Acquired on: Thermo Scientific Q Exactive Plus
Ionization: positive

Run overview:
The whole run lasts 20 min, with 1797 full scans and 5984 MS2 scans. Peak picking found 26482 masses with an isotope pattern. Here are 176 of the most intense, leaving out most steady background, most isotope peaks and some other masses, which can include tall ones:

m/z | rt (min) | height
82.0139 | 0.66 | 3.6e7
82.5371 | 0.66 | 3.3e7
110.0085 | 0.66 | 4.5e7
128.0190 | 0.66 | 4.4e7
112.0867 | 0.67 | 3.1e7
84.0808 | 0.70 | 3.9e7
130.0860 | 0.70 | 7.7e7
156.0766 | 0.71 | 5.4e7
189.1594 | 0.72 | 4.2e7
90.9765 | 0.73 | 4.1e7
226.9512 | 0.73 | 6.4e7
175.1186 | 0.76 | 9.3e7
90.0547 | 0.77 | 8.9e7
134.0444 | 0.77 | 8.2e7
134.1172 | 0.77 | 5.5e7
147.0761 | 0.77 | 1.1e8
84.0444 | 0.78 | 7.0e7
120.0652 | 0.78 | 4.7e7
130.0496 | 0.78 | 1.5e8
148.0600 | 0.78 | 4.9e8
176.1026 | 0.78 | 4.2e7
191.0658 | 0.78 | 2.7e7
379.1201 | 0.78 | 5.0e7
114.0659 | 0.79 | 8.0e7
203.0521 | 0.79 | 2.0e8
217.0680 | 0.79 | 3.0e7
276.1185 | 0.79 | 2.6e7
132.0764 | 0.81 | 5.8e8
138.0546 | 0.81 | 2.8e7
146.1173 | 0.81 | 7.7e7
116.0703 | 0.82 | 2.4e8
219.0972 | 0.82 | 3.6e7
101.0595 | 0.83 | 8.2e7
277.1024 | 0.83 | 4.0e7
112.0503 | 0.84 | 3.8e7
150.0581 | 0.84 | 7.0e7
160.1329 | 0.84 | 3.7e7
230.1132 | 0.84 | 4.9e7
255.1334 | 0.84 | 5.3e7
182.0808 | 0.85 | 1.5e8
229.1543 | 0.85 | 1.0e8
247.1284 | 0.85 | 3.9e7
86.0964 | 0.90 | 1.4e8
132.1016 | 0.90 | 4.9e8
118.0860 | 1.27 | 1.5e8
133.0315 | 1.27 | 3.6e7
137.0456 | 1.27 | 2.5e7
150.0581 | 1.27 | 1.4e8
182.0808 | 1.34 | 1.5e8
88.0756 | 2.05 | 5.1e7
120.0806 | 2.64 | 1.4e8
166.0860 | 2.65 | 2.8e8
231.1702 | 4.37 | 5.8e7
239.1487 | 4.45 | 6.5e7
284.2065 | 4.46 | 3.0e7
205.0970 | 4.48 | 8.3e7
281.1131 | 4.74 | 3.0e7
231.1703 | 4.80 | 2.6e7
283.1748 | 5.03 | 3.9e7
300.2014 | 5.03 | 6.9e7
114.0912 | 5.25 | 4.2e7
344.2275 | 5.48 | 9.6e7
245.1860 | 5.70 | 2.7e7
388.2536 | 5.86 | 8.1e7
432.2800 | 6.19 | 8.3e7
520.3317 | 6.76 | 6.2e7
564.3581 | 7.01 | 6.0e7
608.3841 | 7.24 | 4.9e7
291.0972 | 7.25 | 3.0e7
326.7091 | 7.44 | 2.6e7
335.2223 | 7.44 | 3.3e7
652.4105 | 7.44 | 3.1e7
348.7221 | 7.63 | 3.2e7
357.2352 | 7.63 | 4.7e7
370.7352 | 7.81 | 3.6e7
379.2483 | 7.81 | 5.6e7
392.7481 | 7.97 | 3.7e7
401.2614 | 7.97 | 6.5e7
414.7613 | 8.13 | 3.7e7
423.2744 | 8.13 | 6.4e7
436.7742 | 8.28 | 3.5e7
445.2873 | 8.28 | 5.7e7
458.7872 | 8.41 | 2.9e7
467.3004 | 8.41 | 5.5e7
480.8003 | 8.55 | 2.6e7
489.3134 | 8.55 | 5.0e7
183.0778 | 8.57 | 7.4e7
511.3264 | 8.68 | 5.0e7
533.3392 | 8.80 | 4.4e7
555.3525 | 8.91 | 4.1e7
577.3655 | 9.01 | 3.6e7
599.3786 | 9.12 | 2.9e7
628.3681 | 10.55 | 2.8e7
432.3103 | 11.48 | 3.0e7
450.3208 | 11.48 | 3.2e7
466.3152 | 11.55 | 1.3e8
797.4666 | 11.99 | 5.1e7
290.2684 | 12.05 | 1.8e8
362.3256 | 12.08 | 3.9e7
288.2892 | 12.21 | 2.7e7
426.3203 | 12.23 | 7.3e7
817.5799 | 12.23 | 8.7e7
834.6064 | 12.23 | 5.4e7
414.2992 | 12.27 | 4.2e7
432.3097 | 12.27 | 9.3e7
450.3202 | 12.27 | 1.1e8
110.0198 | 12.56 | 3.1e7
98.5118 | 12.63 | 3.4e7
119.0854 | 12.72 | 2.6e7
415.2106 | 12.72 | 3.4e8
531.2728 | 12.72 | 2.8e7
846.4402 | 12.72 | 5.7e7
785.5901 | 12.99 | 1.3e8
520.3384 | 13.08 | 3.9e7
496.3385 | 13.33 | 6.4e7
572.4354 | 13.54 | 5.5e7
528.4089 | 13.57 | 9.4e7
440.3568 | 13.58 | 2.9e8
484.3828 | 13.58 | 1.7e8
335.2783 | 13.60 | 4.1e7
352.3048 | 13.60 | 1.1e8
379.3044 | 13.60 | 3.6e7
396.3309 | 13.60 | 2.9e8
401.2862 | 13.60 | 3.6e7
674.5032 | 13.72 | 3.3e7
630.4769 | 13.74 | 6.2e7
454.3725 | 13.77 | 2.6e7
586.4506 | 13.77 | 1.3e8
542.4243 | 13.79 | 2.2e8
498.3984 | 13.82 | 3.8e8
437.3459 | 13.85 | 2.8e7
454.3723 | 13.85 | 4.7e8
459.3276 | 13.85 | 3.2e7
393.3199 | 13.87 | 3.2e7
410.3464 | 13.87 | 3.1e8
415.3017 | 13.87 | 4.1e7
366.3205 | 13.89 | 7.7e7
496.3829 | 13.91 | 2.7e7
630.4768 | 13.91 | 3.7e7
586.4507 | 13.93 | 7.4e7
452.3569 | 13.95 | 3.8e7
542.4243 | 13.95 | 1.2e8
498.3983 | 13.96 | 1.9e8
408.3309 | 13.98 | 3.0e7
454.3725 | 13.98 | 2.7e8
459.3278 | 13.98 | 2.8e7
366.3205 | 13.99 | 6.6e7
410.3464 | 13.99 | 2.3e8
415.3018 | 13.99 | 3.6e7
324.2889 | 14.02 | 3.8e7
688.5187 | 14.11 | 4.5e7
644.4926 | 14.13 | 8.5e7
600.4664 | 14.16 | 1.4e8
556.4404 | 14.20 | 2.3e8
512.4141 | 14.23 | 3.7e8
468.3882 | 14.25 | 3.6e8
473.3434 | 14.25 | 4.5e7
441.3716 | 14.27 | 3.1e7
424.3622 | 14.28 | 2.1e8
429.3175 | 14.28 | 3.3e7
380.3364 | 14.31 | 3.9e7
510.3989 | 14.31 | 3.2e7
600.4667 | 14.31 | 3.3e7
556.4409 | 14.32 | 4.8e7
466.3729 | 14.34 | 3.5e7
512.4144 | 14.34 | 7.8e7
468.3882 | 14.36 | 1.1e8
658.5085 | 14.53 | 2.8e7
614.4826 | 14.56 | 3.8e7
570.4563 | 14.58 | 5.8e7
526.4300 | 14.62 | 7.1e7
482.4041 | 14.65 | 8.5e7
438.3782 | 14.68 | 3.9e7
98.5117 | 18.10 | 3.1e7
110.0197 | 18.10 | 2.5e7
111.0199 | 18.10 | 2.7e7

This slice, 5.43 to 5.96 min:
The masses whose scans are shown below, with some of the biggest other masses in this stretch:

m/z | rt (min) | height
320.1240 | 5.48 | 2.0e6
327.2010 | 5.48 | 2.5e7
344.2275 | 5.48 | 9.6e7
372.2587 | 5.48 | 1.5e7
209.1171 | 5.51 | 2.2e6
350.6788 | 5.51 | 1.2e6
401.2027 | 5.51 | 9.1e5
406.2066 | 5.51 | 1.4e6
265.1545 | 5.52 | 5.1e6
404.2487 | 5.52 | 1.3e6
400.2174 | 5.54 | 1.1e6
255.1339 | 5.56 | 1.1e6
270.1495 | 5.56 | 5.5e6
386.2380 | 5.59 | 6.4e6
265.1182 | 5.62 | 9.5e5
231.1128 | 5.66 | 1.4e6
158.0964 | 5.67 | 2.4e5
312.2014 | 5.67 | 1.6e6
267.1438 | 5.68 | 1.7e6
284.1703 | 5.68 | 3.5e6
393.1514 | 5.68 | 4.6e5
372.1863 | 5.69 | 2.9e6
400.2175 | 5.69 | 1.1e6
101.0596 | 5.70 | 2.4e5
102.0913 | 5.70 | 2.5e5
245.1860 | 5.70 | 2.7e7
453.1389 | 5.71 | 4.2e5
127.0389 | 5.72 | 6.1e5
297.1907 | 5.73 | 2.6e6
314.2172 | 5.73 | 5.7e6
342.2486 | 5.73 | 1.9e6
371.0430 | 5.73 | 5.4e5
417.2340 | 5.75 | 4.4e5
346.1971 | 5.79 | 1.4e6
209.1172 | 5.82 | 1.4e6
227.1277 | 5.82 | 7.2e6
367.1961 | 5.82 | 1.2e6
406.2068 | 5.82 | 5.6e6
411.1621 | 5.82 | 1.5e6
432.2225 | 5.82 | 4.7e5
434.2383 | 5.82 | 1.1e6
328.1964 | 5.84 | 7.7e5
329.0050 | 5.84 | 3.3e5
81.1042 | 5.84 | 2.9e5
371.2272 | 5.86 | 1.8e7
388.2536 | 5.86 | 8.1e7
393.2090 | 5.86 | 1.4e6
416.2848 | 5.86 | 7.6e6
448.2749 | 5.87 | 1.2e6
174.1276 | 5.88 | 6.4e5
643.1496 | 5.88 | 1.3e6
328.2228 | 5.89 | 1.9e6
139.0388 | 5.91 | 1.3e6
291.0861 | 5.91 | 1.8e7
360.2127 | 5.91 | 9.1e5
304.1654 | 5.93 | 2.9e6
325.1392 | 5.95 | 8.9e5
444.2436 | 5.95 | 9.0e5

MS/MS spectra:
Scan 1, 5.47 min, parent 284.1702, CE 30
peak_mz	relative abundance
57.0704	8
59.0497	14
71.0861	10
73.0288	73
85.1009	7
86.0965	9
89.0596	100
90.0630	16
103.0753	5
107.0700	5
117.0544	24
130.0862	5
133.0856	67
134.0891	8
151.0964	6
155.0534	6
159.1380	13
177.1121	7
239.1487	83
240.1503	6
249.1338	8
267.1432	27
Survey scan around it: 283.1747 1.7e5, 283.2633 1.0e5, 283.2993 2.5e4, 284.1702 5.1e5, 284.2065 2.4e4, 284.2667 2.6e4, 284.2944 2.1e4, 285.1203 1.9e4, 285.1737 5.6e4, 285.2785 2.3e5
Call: Composition C11H26NO7+; not identified further. Confidence 0.96.
Peak formulas, by exact mass:
57.0704 = C4H9+
59.0497 = C3H7O+
71.0861 = C5H11+
73.0288 = C3H5O2+
85.1009 = C6H13+
89.0596 = C4H9O2+
103.0753 = C5H11O2+
107.0700 = C4H11O3+
117.0544 = C5H9O3+
151.0964 = C6H15O4+
159.1380 = C9H19O2+
177.1121 = C8H17O4+
239.1487 = C10H23O6+ (loss of CH3NO)
249.1338 = C11H21O6+ (loss of H2O + NH3)
267.1432 = C11H23O7+ (loss of NH3)

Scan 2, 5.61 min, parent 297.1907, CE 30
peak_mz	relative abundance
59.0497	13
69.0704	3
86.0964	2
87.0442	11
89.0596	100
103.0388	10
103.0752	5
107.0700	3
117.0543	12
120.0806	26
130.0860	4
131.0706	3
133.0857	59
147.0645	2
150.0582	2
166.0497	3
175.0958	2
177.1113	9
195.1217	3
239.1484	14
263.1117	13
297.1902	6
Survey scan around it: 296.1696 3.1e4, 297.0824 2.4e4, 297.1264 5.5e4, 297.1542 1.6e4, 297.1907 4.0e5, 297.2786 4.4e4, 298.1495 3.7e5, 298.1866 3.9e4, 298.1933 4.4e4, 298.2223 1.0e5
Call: Formula candidates: C13H29O7+ 0.73. The first would be C13H28O7 as [M+H]+. If C13H29O7+: peaks explained: 239.1484 C10H23O6+, 177.1113 C8H17O4+, 117.0543 C5H9O3+, 103.0752 C5H11O2+, 103.0388 C4H7O3+, 89.0596 C4H9O2+, 87.0442 C4H7O2+, 59.0497 C3H7O+. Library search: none. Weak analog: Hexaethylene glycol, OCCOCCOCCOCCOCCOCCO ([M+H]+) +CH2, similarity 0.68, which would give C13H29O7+.

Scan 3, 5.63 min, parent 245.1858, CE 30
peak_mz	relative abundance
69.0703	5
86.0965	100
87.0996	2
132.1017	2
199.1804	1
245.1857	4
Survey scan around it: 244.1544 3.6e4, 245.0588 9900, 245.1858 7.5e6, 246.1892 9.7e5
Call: Likely formula C12H24N2O3 ([M+H]+, ion C12H25N2O3+). Confidence 1.00. Likely class: Carboxylic acids and derivatives.
Peak formulas, by exact mass:
69.0703 = C5H9+
86.0965 = C5H12N+
245.1857 = C12H25N2O3+ precursor
Chance of each structure for C12H24N2O3 [M+H]+:
6% Isoleucylisoleucine, CCC(C)C(N)C(=O)NC(C(=O)O)C(C)CC
5% Leucylleucine, CC(C)CC(N)C(=O)NC(CC(C)C)C(=O)O
5% H-Leu-Ile-OH, CCC(C)C(NC(=O)C(N)CC(C)C)C(=O)O
4% H-Ile-Leu-OH, CCC(C)C(N)C(=O)NC(CC(C)C)C(=O)O
80% something else

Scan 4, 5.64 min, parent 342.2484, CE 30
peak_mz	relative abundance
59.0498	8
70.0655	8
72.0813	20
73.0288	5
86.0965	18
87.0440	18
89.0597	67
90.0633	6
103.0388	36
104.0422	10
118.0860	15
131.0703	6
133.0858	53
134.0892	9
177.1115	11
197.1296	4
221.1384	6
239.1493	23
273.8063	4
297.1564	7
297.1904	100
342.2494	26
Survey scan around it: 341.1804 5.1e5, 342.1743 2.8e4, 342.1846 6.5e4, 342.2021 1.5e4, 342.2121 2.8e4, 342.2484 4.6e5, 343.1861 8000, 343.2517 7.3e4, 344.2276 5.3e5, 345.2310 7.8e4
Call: Mass differences fit C2H7N to 297.1904. Low-mass fragments fit 131.0703 C6H11O3+, 118.0860 C5H12NO2+, 103.0388 C4H7O3+, 89.0597 C4H9O2+, 87.0440 C4H7O2+, 86.0965 C5H12N+, 73.0288 C3H5O2+, 72.0813 C4H10N+, 70.0655 C4H8N+, 59.0498 C3H7O+. Commonly read as 89.0597 (polyethylene glycol unit), 86.0965 (leucine or isoleucine immonium), though other structures fit. Formula: undetermined. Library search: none.

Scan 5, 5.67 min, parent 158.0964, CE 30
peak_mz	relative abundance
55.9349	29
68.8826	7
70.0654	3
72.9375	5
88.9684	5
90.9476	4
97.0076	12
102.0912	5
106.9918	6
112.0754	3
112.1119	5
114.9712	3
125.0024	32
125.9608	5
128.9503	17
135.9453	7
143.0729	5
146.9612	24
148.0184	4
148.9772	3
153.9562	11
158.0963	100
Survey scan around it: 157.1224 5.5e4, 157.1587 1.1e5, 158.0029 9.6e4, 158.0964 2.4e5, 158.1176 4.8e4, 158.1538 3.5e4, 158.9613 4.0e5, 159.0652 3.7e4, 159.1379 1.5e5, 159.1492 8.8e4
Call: Best ion formula, uncertain: C11H12N+. May be an in-source fragment. Much of the strong signal is not assigned to this ion.

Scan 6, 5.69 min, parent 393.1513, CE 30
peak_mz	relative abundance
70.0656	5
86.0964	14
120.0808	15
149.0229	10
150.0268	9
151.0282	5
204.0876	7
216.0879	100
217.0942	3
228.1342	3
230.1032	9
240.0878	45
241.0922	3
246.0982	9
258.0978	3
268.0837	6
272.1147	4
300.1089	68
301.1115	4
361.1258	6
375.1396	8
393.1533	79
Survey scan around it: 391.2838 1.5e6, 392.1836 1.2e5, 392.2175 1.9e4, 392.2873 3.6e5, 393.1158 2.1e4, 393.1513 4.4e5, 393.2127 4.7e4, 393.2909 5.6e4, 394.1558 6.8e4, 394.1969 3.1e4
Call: [M+H]+ of C16H20N6O6; best candidate, uncertain: COC(=O)NC(C(=O)OC)C(O)Cc1c(C)nc2n(C)c3nc[nH]c3c(=O)n12. Confidence 0.64.
Peak formulas, by exact mass:
70.0656 = C4H8N+
86.0964 = C5H12N+
120.0808 = C8H10N+
149.0229 = C8H5O3+
204.0876 = C9H10N5O+
216.0879 = C10H10N5O+
230.1032 = C11H12N5O+
240.0878 = C12H10N5O+
246.0982 = C11H12N5O2+
300.1089 = C14H14N5O3+ (loss of C2H7NO3)
361.1258 = C15H17N6O5+ (loss of CH4O)
375.1396 = C16H19N6O5+ (loss of H2O)
393.1533 = C16H21N6O6+ precursor
Chance of each structure for C16H20N6O6 [M+H]+:
64% COC(=O)NC(C(=O)OC)C(O)Cc1c(C)nc2n(C)c3nc[nH]c3c(=O)n12
3% COC(=O)NC(CC(O)c1c(C)nc2n(C)c3nc[nH]c3c(=O)n12)C(=O)OC (in silico)
33% something else

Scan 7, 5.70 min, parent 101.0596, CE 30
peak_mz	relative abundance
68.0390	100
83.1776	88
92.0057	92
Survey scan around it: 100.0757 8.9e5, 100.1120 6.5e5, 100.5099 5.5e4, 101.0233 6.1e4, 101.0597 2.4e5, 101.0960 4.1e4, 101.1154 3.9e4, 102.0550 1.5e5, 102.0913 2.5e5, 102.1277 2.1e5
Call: Composition C5H9O2+; not identified further. May be an in-source fragment. Much of the strong signal is not assigned to this ion. The spectrum may be mixed.

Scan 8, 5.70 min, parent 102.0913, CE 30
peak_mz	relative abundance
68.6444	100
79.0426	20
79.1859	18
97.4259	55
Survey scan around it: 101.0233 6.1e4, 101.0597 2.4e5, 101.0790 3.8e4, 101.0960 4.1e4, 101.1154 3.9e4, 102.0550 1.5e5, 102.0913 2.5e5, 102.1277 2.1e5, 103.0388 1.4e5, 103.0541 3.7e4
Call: Best ion formula, uncertain: C5H12NO+. This ion alone may not settle the call. Much of the strong signal is not assigned to this ion. The spectrum may be mixed.

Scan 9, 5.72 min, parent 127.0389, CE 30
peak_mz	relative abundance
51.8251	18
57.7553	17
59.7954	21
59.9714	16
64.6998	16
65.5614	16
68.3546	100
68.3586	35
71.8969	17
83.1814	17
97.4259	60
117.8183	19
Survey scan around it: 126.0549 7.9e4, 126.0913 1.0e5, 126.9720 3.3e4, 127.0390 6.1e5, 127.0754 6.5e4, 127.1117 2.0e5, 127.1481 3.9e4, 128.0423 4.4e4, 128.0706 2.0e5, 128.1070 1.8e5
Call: Best ion formula, uncertain: C6H7O3+. This ion alone may not settle the call. Much of the strong signal is not assigned to this ion.

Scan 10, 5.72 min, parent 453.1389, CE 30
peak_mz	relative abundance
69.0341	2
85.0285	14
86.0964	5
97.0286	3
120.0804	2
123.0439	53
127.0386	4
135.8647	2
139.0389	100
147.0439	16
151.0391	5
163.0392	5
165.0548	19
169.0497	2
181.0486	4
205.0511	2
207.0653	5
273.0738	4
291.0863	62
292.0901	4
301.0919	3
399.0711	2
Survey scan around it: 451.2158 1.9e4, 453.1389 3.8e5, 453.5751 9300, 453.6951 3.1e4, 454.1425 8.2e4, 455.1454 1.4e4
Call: Tentatively Catechin 7-O-glucopyranoside, OCC1OC(Oc2cc(O)c3c(c2)OC(c2ccc(O)c(O)c2)C(O)C3)C(O)C(O)C1O or a related isomer (C21H24O11, [M+H]+). Confidence 0.53. Likely class: Flavonoids.
Peak formulas, by exact mass:
85.0285 = C4H5O2+
123.0439 = C7H7O2+
127.0386 = C6H7O3+
139.0389 = C7H7O3+
147.0439 = C9H7O2+
151.0391 = C8H7O3+
163.0392 = C9H7O3+
165.0548 = C9H9O3+
207.0653 = C11H11O4+
291.0863 = C15H15O6+
Chance of each structure for C21H24O11 [M+H]+:
31% Catechin 7-O-glucopyranoside, OCC1OC(Oc2cc(O)c3c(c2)OC(c2ccc(O)c(O)c2)C(O)C3)C(O)C(O)C1O
17% Catechin-5-O-glucoside, OCC1OC(Oc2cc(O)cc3c2CC(O)C(c2ccc(O)c(O)c2)O3)C(O)C(O)C1O
7% Catechin 4'-O-glucopyranoside, OCC1OC(Oc2ccc(C3Oc4cc(O)cc(O)c4CC3O)cc2O)C(O)C(O)C1O
5% Catechin 3'-glucoside, OCC1OC(Oc2cc(C3Oc4cc(O)cc(O)c4CC3O)ccc2O)C(O)C(O)C1O
40% something else

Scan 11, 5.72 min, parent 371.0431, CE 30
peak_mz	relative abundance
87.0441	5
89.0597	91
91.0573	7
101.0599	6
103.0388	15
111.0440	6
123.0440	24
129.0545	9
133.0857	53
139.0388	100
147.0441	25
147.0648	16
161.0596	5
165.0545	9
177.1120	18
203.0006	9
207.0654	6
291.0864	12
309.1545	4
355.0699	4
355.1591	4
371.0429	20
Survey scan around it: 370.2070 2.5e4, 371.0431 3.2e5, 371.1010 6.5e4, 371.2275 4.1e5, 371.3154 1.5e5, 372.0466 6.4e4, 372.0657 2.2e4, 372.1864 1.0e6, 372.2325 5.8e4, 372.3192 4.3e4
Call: Tentatively Catechin 5-sulfate, O=S(=O)(O)Oc1cc(O)cc2c1CC(O)C(c1ccc(O)c(O)c1)O2 or a related isomer (C15H14O9S, [M+H]+). Confidence 0.50. The spectrum may be mixed.
Peak formulas, by exact mass:
87.0441 = C4H7O2+
89.0597 = C4H9O2+
101.0599 = C5H9O2+
103.0388 = C4H7O3+
111.0440 = C6H7O2+
123.0440 = C7H7O2+
129.0545 = C6H9O3+
139.0388 = C7H7O3+
147.0441 = C9H7O2+
161.0596 = C10H9O2+
165.0545 = C9H9O3+
203.0006 = C7H7O5S+
207.0654 = C11H11O4+
291.0864 = C15H15O6+ (loss of SO3)
371.0429 = C15H15O9S+ precursor

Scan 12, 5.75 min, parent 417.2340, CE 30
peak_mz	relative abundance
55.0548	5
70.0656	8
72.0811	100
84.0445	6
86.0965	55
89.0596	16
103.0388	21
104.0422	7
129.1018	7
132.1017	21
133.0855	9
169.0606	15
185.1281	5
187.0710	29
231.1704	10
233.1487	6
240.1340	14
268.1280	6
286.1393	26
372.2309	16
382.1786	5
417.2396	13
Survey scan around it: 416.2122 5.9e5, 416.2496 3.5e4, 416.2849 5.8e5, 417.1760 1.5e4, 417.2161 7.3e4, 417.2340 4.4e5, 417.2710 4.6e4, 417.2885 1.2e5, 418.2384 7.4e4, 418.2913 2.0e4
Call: Best ion formula, uncertain: C18H33N4O7+. Confidence 0.80.
Peak formulas, by exact mass:
55.0548 = C4H7+
70.0656 = C4H8N+
72.0811 = C4H10N+
84.0445 = C4H6NO+
86.0965 = C5H12N+
89.0596 = C4H9O2+
103.0388 = C4H7O3+
129.1018 = C6H13N2O+
132.1017 = C6H14NO2+
169.0606 = C7H9N2O3+
185.1281 = C9H17N2O2+
187.0710 = C7H11N2O4+
231.1704 = C11H23N2O3+
233.1487 = C10H21N2O4+
240.1340 = C11H18N3O3+
268.1280 = C12H18N3O4+
286.1393 = C12H20N3O5+

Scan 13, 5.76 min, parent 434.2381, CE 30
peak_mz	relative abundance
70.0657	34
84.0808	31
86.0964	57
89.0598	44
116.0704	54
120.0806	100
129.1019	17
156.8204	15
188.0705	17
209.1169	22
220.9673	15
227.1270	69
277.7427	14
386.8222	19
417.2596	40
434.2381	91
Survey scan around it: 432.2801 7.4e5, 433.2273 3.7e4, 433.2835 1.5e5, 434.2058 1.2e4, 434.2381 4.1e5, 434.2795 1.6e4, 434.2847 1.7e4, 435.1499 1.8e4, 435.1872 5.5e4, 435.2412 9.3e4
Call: Best ion formula, uncertain: C21H32N5O5+. This ion alone may not settle the call. Confidence 0.73.
Peak formulas, by exact mass:
70.0657 = C4H8N+
84.0808 = C5H10N+
86.0964 = C5H12N+
116.0704 = C5H10NO2+
120.0806 = C8H10N+
129.1019 = C6H13N2O+
188.0705 = C11H10NO2+
209.1169 = C12H17O3+
227.1270 = C12H19O4+
434.2381 = C21H32N5O5+ precursor

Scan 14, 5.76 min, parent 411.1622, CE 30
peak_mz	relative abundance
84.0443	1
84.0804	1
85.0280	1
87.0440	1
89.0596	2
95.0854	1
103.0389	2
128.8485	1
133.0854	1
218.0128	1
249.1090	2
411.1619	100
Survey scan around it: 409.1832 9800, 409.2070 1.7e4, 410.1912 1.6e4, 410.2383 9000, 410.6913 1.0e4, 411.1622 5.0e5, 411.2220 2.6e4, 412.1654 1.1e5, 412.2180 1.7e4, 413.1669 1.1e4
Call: Best ion formula, uncertain: C16H23N6O7+. This ion alone may not settle the call. Confidence 0.82.
Peak formulas, by exact mass:
84.0443 = C4H6NO+
84.0804 = C5H10N+
85.0280 = C4H5O2+
87.0440 = C4H7O2+
89.0596 = C4H9O2+
95.0854 = C7H11+
103.0389 = C4H7O3+
249.1090 = C10H13N6O2+
411.1619 = C16H23N6O7+ precursor

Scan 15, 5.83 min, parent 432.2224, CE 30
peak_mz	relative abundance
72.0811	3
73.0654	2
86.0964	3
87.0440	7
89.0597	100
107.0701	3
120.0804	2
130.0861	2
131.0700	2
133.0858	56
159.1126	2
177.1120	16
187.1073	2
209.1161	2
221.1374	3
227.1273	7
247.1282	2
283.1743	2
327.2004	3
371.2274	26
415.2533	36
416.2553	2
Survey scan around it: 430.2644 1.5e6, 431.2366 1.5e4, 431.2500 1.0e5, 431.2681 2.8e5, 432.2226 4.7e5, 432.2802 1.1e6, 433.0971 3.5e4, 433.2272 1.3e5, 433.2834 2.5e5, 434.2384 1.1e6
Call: Best ion formula, uncertain: C20H34NO9+. This spectrum alone may not be enough to confirm it. Confidence 0.66. The spectrum may be mixed.
Peak formulas, by exact mass:
87.0440 = C4H7O2+
89.0597 = C4H9O2+
177.1120 = C8H17O4+
227.1273 = C12H19O4+

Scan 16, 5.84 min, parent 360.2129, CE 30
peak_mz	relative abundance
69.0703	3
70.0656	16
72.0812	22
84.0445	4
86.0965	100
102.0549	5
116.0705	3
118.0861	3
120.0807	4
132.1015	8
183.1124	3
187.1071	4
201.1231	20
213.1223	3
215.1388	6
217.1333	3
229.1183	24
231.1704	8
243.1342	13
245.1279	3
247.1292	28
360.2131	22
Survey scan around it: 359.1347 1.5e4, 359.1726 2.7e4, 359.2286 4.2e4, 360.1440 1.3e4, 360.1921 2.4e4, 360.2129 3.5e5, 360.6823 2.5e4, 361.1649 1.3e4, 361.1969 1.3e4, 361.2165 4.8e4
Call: Likely formula C16H29N3O6 ([M+H]+, ion C16H30N3O6+). Confidence 0.96.
Peak formulas, by exact mass:
70.0656 = C4H8N+
72.0812 = C4H10N+
84.0445 = C4H6NO+
86.0965 = C5H12N+
102.0549 = C4H8NO2+
120.0807 = C8H10N+
132.1015 = C6H14NO2+
201.1231 = C9H17N2O3+
215.1388 = C10H19N2O3+
229.1183 = C10H17N2O4+
231.1704 = C11H23N2O3+
243.1342 = C11H19N2O4+
247.1292 = C10H19N2O5+
360.2131 = C16H30N3O6+ precursor
Chance of each structure for C16H29N3O6 [M+H]+:
13% Ile-Asp-Ile, CCC(C)C(N)C(=O)NC(CC(=O)O)C(=O)NC(C(=O)O)C(C)CC
8% Leu-Asp-Ile, CCC(C)C(NC(=O)C(CC(=O)O)NC(=O)C(N)CC(C)C)C(=O)O
6% Ile-Asp-Leu, CCC(C)C(N)C(=O)NC(CC(=O)O)C(=O)NC(CC(C)C)C(=O)O
6% Leu-Asp-Leu, CC(C)CC(N)C(=O)NC(CC(=O)O)C(=O)NC(CC(C)C)C(=O)O
67% something else

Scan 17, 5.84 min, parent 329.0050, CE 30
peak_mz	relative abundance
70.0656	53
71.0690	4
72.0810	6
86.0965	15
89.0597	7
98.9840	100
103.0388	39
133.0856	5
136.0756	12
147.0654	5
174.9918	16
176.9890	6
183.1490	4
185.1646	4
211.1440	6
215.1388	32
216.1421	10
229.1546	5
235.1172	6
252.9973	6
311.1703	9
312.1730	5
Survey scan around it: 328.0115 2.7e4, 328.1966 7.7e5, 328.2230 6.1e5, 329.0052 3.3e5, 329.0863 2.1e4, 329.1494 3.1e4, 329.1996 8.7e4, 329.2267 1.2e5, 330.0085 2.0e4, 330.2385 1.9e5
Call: Low-mass fragments fit 103.0388 C4H7O3+, 89.0597 C4H9O2+, 86.0965 C5H12N+, 72.0810 C4H10N+, 70.0656 C4H8N+. Commonly read as 70.0656 (proline immonium), though other structures fit. Formula: undetermined. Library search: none.

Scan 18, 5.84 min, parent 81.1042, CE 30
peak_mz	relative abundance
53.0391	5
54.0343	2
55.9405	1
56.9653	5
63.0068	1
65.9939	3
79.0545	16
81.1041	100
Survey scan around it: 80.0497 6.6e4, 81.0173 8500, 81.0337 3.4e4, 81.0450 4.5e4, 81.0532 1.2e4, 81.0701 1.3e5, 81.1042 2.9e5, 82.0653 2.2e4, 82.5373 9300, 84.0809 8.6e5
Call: Formula: undetermined. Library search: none.

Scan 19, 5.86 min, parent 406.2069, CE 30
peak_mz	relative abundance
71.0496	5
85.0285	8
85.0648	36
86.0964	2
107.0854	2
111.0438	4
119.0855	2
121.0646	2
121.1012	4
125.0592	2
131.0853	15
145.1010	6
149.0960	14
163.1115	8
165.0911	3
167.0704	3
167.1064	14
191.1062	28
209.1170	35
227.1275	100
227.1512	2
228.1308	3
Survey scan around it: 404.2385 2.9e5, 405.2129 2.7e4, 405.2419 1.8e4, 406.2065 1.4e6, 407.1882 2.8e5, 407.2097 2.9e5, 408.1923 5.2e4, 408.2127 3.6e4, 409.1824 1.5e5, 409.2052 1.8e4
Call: Level 2: 12:4+3O fatty acyl hexoside | C18H28O9 | [M+NH4]+ | C1(CC(=O)O)CCC(=O)C1CC=CCCOC1OC(CO)C(O)C(O)C1O A positional isomer or stereoisomer could give the same spectrum.
Peak formulas, by exact mass:
71.0496 = C4H7O+
85.0285 = C4H5O2+
85.0648 = C5H9O+
107.0854 = C8H11+
111.0438 = C6H7O2+
119.0855 = C9H11+
121.0646 = C8H9O+
121.1012 = C9H13+
125.0592 = C7H9O2+
131.0853 = C10H11+
145.1010 = C11H13+
149.0960 = C10H13O+
163.1115 = C11H15O+
165.0911 = C10H13O2+
167.1064 = C10H15O2+
191.1062 = C12H15O2+
209.1170 = C12H17O3+
227.1275 = C12H19O4+

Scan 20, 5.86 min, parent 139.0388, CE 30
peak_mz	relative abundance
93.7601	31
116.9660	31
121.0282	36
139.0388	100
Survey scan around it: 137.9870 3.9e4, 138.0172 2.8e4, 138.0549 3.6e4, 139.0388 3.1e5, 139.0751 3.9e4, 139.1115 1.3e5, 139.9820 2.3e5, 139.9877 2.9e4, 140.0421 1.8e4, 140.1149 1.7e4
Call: Composition C7H7O3+; not identified further. May be an in-source fragment.

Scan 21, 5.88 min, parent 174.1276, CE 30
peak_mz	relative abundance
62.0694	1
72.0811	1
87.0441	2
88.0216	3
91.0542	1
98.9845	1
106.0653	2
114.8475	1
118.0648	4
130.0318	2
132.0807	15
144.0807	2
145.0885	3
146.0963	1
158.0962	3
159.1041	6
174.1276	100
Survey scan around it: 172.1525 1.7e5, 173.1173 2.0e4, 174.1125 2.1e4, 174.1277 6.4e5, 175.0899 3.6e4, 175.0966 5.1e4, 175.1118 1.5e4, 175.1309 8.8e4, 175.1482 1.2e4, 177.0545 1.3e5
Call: [M+H]+ of C12H15N; best candidate, uncertain: 2,2,4-Trimethyl-1,2-dihydroquinoline, CC1=CC(C)(C)Nc2ccccc21. Confidence 0.64. Likely class: Quinolines and derivatives.
Peak formulas, by exact mass:
72.0811 = C4H10N+
91.0542 = C7H7+ (loss of C5H9N)
106.0653 = C7H8N+ (loss of C5H8)
118.0648 = C8H8N+ (loss of C4H8)
132.0807 = C9H10N+ (loss of C3H6)
144.0807 = C10H10N+ (loss of C2H6)
145.0885 = C10H11N+•
146.0963 = C10H12N+ (loss of C2H4)
158.0962 = C11H12N+ (loss of CH4)
159.1041 = C11H13N+•
174.1276 = C12H16N+ precursor
Chance of each structure for C12H15N [M+H]+:
64% 2,2,4-Trimethyl-1,2-dihydroquinoline, CC1=CC(C)(C)Nc2ccccc21
36% something else

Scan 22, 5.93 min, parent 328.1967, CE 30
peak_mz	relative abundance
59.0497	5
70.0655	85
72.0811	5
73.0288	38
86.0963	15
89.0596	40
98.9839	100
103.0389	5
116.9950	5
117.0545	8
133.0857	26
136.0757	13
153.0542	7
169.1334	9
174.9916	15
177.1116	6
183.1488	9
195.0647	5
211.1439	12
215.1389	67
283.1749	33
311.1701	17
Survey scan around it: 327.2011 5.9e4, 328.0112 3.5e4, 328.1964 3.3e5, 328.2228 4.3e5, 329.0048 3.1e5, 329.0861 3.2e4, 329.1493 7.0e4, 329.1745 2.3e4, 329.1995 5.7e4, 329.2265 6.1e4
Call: Composition C13H30NO8+; not identified further. Confidence 0.97. The spectrum may be mixed.
Peak formulas, by exact mass:
59.0497 = C3H7O+
73.0288 = C3H5O2+
89.0596 = C4H9O2+
103.0389 = C4H7O3+
117.0545 = C5H9O3+
153.0542 = C8H9O3+
177.1116 = C8H17O4+
283.1749 = C12H27O7+ (loss of CH3NO)
311.1701 = C13H27O8+ (loss of NH3)

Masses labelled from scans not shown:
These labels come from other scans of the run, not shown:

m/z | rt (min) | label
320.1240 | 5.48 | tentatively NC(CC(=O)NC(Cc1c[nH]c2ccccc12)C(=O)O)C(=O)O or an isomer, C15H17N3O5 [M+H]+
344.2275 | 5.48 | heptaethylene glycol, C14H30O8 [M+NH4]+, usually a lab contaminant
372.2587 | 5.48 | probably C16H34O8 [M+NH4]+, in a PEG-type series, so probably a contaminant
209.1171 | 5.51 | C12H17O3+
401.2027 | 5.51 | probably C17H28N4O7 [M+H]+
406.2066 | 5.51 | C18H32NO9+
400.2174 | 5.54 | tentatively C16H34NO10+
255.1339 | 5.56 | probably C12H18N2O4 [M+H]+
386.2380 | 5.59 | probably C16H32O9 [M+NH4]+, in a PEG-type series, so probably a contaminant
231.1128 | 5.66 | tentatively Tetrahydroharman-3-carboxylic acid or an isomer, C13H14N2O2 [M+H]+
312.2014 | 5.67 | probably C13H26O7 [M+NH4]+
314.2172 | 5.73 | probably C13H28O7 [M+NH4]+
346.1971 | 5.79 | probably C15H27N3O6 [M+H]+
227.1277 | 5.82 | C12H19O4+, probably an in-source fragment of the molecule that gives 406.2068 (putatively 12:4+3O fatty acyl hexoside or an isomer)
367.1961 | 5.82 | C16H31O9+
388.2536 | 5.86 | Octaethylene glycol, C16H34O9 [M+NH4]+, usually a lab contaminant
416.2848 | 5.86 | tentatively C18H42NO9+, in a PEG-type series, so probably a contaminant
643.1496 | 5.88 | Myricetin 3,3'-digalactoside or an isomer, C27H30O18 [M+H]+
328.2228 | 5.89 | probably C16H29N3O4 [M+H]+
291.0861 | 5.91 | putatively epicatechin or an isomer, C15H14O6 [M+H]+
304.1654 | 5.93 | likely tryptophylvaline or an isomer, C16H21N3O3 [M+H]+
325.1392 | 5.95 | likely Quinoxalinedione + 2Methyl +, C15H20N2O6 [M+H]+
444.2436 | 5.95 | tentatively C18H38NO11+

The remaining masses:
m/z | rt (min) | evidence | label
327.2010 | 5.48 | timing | probably [M+H]+ of the molecule that gives 344.2275 (heptaethylene glycol), usually a lab contaminant
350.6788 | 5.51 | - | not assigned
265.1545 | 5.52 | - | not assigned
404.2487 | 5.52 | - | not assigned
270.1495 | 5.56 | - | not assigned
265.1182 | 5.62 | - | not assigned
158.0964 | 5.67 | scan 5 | tentatively C11H12N+ (the spectrum may be mixed)
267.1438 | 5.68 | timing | probably an in-source fragment of the molecule that gives 284.1703 (C11H26NO7+), in a PEG-type series, so probably a contaminant
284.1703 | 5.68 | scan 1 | C11H26NO7+, in a PEG-type series, so probably a contaminant
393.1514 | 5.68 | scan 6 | tentatively COC(=O)NC(C(=O)OC)C(O)Cc1c(C)nc2n(C)c3nc[nH]c3c(=O)n12, C16H20N6O6 [M+H]+
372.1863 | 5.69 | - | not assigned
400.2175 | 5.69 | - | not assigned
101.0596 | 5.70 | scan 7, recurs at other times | probably C5H9O2+ (the spectrum may be mixed) (perhaps background, or a peak's tail)
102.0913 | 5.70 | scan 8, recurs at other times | tentatively C5H12NO+ (the spectrum may be mixed) (perhaps background, or a peak's tail)
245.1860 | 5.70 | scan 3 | probably C12H24N2O3 [M+H]+
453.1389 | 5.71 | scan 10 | tentatively Catechin 7-O-glucopyranoside or an isomer, C21H24O11 [M+H]+
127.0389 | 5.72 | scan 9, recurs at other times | tentatively C6H7O3+ (the spectrum may be mixed) (perhaps background, or a peak's tail)
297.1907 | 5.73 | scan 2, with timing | probably [M+H]+ of the molecule that gives 314.2172 (C13H28O7)
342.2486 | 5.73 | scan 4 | not assigned
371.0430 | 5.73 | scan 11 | tentatively Catechin 5-sulfate or an isomer, C15H14O9S [M+H]+ (the spectrum may be mixed)
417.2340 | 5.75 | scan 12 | tentatively C18H33N4O7+
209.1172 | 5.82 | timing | probably an in-source fragment of the molecule that gives 406.2068 (putatively 12:4+3O fatty acyl hexoside or an isomer)
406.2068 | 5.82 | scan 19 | putatively 12:4+3O fatty acyl hexoside or an isomer, C18H28O9 [M+NH4]+
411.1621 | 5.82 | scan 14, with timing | tentatively C16H23N6O7+, though it may just be [M+Na]+ of the molecule that gives 406.2068 (putatively 12:4+3O fatty acyl hexoside or an isomer)
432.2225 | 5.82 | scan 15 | tentatively C20H34NO9+ (the spectrum may be mixed)
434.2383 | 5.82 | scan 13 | tentatively C21H32N5O5+
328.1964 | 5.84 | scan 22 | C13H30NO8+ (the spectrum may be mixed)
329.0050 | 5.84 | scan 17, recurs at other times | not assigned (perhaps background, or a peak's tail)
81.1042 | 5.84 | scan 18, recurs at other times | not assigned (perhaps background, or a peak's tail)
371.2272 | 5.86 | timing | probably [M+H]+ of the molecule that gives 388.2536 (Octaethylene glycol), usually a lab contaminant
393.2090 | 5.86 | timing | probably [M+Na]+ of the molecule that gives 388.2536 (Octaethylene glycol), usually a lab contaminant
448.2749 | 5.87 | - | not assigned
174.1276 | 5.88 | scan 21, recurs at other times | tentatively 2,2,4-Trimethyl-1,2-dihydroquinoline, C12H15N [M+H]+, usually a lab contaminant (perhaps background, or a peak's tail)
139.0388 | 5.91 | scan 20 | probably C7H7O3+
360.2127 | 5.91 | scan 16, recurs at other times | probably C16H29N3O6 [M+H]+ (perhaps background, or a peak's tail)

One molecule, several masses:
- At 5.48 min, 2 masses probably come from one molecule, heptaethylene glycol (C14H30O8), usually a lab contaminant: 344.2275 [M+NH4]+ and 327.2010 [M+H]+.
- At 5.73 min, 2 masses probably come from one molecule, C13H28O7: 314.2172 [M+NH4]+ and 297.1907 [M+H]+.
- At 5.82 min, 3 masses probably come from one molecule, putatively 12:4+3O fatty acyl hexoside or an isomer (C18H28O9): 406.2068 [M+NH4]+, 209.1172 fragment and 227.1277 fragment.
- At 5.86 min, 3 masses probably come from one molecule, Octaethylene glycol (C16H34O9), usually a lab contaminant: 388.2536 [M+NH4]+, 371.2272 [M+H]+ and 393.2090 [M+Na]+.